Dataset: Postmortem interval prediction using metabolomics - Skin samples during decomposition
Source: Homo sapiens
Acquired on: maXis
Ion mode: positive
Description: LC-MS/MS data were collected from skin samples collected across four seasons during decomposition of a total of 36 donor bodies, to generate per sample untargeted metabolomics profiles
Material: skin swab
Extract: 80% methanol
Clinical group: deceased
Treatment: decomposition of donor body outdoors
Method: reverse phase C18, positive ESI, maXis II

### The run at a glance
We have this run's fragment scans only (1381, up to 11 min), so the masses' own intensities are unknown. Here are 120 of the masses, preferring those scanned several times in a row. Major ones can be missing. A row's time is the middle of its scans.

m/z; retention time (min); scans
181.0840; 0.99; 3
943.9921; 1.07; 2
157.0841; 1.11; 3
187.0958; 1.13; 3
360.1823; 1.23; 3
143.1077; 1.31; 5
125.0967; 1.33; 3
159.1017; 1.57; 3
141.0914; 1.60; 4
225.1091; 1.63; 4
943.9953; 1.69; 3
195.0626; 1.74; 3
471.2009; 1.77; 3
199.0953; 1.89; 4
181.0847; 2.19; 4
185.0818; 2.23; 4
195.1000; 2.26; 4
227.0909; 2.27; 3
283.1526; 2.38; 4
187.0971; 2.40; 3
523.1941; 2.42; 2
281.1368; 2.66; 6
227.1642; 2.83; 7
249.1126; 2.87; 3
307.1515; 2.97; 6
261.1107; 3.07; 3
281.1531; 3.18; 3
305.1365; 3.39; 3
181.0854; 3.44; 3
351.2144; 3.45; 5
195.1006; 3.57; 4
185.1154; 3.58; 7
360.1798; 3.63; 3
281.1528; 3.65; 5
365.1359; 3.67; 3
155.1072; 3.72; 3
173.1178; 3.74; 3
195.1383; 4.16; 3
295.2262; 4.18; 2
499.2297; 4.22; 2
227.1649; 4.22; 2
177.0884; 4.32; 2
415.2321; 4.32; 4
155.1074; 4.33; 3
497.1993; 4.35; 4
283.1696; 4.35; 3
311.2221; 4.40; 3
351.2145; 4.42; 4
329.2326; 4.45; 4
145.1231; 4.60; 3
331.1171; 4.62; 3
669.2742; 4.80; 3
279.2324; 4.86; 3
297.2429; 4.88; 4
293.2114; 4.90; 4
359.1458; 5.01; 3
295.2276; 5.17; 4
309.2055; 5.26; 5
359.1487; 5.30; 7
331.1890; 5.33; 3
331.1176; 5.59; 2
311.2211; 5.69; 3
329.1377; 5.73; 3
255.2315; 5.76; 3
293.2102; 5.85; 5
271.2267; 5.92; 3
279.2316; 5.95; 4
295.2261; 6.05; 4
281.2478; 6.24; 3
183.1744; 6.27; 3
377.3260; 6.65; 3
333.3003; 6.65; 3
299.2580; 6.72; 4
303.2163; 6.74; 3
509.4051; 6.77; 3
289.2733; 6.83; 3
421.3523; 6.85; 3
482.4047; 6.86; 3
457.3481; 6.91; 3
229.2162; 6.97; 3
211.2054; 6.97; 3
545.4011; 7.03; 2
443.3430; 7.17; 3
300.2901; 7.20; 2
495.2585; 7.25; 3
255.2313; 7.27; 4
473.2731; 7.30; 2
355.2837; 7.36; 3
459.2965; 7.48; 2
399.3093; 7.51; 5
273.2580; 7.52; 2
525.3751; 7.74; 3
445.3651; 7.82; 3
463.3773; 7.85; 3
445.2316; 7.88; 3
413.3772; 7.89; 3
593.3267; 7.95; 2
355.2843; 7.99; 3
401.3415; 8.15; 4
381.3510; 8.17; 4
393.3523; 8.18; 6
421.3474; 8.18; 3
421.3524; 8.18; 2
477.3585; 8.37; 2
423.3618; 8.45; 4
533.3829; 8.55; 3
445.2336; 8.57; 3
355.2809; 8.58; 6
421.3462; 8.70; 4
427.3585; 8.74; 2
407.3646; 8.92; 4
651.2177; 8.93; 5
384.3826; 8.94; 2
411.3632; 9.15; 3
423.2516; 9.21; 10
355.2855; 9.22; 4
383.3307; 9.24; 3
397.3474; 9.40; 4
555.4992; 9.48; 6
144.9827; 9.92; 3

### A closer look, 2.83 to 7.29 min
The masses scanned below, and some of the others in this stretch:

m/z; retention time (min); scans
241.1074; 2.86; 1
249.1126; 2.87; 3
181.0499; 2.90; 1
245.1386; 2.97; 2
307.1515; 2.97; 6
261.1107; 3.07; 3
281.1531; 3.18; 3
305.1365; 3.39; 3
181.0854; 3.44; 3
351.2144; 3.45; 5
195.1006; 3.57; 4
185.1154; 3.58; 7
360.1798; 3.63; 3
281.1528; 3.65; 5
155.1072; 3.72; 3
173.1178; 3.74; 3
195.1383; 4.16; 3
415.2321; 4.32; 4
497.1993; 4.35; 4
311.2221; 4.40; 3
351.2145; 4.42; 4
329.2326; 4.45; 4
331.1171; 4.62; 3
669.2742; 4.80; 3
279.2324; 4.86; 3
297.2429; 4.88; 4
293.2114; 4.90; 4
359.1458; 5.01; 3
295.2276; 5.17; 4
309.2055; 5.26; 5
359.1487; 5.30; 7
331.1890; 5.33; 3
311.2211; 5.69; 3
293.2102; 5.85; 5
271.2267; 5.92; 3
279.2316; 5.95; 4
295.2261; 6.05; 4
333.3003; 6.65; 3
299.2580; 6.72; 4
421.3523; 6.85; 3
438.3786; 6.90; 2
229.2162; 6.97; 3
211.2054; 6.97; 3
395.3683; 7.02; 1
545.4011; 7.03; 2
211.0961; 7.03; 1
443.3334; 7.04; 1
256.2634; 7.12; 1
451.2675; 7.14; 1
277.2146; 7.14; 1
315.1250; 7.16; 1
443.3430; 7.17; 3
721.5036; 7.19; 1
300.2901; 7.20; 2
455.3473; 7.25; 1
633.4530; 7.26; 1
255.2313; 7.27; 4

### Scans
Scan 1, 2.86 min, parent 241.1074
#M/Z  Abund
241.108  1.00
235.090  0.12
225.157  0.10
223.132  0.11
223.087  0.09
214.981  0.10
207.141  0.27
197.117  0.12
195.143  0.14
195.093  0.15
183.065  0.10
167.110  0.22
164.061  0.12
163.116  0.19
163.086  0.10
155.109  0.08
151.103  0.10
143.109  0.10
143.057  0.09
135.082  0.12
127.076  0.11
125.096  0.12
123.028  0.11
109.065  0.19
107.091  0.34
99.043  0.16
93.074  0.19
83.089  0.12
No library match. Formula: undetermined. Mass differences fit CO2 to 197.117, C3H2O3 to 155.109, C5H8O4 to 109.065.

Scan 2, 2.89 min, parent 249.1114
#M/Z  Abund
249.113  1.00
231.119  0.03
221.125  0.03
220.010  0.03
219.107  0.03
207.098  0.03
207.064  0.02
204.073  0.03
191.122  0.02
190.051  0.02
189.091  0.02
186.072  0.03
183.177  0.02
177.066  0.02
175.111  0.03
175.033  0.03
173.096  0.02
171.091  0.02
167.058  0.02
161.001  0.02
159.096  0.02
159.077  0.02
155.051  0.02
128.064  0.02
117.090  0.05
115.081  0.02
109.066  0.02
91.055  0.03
Tentative composition C14H17O4+. This scan alone may not settle the call.

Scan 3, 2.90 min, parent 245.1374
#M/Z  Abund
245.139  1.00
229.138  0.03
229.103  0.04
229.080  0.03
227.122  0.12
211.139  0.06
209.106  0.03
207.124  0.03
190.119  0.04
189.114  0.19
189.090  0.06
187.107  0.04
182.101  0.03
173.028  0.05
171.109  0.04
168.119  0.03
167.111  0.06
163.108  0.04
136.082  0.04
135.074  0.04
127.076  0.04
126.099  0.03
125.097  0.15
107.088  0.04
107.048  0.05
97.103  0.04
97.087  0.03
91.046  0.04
Ion formula C12H21O5+; adduct and structure open. This scan alone may not settle the call.

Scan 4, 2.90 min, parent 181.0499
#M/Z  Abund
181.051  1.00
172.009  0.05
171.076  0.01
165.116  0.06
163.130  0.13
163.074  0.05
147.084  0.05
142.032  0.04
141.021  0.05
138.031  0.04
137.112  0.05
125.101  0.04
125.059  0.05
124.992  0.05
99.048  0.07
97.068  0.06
Tentative composition C9H9O4+. This scan alone may not settle the call.

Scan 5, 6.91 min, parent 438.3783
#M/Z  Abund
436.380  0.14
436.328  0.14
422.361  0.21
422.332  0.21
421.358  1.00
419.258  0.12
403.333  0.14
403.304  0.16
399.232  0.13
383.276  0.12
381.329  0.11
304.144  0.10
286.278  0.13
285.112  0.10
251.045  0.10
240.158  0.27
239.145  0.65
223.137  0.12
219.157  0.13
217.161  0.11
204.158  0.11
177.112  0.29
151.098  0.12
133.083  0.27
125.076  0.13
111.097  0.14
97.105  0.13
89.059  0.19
Tentative composition C23H52NO6+. This scan alone may not settle the call.

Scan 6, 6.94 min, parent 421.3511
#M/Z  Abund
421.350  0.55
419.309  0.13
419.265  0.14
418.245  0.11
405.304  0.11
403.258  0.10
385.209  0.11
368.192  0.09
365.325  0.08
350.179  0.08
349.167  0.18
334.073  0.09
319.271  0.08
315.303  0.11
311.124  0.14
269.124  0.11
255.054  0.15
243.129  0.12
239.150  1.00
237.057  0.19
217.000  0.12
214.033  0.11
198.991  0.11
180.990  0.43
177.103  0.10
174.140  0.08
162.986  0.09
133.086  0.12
Tentative composition C23H49O6+. This scan alone may not settle the call. Much of the strong signal is not assigned to this ion.

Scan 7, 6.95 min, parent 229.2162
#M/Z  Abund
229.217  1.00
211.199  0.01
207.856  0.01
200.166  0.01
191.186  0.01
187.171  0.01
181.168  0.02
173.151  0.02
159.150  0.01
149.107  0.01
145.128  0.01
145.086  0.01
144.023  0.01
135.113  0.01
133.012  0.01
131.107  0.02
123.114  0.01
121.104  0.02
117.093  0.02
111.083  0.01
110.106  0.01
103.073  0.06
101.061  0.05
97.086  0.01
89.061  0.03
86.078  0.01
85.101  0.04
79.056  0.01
Ion formula C14H29O2+; adduct and structure open.

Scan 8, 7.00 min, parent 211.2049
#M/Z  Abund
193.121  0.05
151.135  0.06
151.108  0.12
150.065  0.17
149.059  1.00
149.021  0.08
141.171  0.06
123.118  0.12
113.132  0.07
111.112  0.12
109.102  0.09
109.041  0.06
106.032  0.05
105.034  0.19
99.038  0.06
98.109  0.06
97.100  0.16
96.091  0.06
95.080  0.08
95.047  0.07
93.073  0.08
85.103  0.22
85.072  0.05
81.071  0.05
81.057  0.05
Ion formula C14H27O+; adduct and structure open. This scan alone may not settle the call. Much of the strong signal is not assigned to this ion.

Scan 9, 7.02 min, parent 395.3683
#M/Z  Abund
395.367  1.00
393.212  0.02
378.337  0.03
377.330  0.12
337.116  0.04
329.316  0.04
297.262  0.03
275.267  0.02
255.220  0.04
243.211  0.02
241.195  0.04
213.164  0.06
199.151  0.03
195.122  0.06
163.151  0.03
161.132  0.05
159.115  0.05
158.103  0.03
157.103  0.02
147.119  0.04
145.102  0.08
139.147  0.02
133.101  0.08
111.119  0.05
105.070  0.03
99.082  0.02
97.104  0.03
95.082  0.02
Tentative composition C29H47+. This scan alone may not settle the call.

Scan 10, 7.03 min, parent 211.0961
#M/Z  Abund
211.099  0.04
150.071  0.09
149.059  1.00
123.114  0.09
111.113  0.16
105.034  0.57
Ion C11H15O4+, likely [M+H]+ of C11H14O4; structure open. Estimated probability 0.87. Class: Benzene and substituted derivatives.
Ranked candidates for C11H14O4 [M+H]+: 2-(2-Hydroxyethoxy)ethyl benzoate, O=C(OCCOCCO)c1ccccc1, p=0.48 | 2-(methoxymethoxy)ethyl benzoate, COCOCCOC(=O)c1ccccc1, p=0.07 | not listed, p=0.45

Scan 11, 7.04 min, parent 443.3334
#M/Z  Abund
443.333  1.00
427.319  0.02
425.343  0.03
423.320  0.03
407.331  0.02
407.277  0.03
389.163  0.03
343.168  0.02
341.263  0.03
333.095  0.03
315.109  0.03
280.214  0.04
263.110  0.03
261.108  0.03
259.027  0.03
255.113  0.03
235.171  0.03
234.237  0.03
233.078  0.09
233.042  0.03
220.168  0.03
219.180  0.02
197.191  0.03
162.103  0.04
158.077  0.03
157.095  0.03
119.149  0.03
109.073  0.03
Tentative composition C23H48NaO6+. Another ion of the same compound would help confirm this.

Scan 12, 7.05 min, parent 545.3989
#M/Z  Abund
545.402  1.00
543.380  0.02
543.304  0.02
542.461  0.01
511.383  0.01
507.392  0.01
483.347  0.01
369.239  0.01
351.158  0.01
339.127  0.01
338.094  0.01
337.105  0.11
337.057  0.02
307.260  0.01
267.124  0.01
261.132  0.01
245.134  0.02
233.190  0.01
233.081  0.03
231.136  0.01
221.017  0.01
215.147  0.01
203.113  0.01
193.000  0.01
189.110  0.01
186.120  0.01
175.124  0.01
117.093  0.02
Tentative composition C28H58NaO8+. Another ion of the same compound would help confirm this.

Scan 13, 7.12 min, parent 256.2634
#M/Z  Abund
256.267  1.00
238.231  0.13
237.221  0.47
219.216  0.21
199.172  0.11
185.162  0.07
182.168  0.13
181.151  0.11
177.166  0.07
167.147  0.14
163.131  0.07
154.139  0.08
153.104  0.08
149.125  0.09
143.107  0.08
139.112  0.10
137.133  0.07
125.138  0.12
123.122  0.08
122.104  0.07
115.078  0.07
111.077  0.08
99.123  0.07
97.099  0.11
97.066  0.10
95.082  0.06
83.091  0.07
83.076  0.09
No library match. Formula: undetermined.

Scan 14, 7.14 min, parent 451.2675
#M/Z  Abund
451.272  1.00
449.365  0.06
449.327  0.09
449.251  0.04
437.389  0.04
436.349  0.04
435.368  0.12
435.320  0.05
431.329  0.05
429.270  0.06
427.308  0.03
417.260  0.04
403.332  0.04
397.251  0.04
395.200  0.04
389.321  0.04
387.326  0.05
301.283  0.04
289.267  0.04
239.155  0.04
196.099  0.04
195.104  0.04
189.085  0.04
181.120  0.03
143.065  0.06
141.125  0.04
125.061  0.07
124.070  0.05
Tentative composition C23H40NaO7+. Another ion of the same compound would help confirm this.

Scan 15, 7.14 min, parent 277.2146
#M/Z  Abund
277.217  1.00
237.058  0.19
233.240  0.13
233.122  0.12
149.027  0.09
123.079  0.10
Tentative composition C18H29O2+. This scan alone may not settle the call.

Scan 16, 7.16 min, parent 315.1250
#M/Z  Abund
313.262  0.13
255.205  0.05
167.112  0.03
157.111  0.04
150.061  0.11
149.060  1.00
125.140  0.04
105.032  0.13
Likely Diethylene glycol dibenzoate, O=C(OCCOCCOC(=O)c1ccccc1)c1ccccc1 (C18H18O5, [M+H]+). Estimated probability 0.86.
Ranked candidates for C18H18O5 [M+H]+: Diethylene glycol dibenzoate, O=C(OCCOCCOC(=O)c1ccccc1)c1ccccc1, p=0.86 | not listed, p=0.14

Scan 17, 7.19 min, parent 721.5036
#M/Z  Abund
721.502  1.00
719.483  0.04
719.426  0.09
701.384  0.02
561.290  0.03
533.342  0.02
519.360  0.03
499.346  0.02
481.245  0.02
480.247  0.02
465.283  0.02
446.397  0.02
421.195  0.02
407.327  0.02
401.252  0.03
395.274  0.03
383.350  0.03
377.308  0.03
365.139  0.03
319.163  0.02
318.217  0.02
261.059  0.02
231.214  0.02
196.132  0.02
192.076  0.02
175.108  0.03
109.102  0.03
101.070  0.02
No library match. Formula: undetermined. Low-mass fragments fit 109.102 C8H13+, 101.070 C4H9N2O+.

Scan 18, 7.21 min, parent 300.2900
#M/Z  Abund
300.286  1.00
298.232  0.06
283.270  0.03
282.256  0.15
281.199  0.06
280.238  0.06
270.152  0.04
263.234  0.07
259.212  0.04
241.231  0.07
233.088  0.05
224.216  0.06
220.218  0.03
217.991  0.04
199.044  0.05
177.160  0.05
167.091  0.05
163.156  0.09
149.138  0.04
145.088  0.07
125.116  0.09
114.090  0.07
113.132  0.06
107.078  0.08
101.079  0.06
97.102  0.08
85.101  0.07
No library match. Formula: undetermined. Low-mass fragments fit 113.132 C8H17+, 97.102 C7H13+, 85.101 C6H13+.

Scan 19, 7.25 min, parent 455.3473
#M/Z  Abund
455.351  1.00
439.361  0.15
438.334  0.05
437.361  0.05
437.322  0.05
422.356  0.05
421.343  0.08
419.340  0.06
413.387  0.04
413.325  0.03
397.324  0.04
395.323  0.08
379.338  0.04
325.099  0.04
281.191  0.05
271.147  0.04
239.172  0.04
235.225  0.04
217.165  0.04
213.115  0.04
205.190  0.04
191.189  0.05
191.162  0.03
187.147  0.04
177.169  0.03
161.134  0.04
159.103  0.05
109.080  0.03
Tentative composition C30H47O3+. This scan alone may not settle the call.

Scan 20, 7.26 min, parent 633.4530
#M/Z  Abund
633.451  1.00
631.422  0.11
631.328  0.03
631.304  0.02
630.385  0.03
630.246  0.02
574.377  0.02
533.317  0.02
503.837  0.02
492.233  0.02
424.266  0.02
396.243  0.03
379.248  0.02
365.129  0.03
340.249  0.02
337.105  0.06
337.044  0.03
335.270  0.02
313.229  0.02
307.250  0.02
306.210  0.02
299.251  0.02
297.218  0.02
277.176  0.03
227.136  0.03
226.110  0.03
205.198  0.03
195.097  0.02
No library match. Formula: undetermined. Mass differences fit C3H9N to 574.377.

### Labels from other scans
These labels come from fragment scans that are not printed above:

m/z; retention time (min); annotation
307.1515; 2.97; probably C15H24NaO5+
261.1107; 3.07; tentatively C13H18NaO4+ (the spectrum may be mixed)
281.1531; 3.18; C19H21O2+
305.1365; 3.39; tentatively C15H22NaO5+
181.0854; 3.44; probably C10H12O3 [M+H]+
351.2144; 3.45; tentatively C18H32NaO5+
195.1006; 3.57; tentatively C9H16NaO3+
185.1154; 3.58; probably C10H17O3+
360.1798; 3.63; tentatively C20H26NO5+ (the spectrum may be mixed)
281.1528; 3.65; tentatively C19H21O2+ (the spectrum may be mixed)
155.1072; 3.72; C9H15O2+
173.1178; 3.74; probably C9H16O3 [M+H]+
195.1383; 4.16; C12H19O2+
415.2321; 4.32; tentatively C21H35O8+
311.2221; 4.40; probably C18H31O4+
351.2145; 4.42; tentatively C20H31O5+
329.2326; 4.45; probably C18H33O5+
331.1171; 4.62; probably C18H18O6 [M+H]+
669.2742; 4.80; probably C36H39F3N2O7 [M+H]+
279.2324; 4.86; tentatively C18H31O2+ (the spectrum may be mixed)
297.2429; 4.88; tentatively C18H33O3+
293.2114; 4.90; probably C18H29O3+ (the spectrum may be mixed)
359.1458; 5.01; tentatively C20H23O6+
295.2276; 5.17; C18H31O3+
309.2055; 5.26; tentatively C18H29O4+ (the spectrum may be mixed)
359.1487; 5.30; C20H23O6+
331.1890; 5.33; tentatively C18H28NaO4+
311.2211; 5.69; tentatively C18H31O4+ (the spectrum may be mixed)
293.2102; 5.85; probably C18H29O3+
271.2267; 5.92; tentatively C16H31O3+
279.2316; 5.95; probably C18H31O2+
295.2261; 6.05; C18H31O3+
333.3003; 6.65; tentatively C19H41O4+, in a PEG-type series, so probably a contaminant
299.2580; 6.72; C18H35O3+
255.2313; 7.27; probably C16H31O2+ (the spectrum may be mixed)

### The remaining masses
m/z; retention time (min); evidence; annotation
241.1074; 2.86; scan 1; unknown
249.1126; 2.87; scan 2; tentatively C14H17O4+
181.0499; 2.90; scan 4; tentatively C9H9O4+
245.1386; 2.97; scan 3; probably C12H21O5+
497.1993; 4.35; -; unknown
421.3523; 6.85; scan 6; tentatively C23H49O6+ (the spectrum may be mixed), in a PEG-type series, so probably a contaminant
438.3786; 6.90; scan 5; tentatively C23H52NO6+, in a PEG-type series, so probably a contaminant
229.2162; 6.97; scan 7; probably C14H29O2+
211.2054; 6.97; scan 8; probably C14H27O+ (the spectrum may be mixed)
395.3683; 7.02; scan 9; tentatively C29H47+
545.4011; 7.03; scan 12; tentatively C28H58NaO8+
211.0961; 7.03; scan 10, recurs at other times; probably C11H14O4 [M+H]+ (perhaps background, or a peak's tail)
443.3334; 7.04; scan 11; tentatively C23H48NaO6+
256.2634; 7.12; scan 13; unknown
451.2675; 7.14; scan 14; tentatively C23H40NaO7+
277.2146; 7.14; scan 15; tentatively C18H29O2+
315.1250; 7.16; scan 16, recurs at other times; likely Diethylene glycol dibenzoate, C18H18O5 [M+H]+, usually a lab contaminant (perhaps background, or a peak's tail)
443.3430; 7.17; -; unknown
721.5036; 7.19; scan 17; unknown
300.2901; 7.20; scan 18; unknown
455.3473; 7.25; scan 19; tentatively C30H47O3+
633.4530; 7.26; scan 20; unknown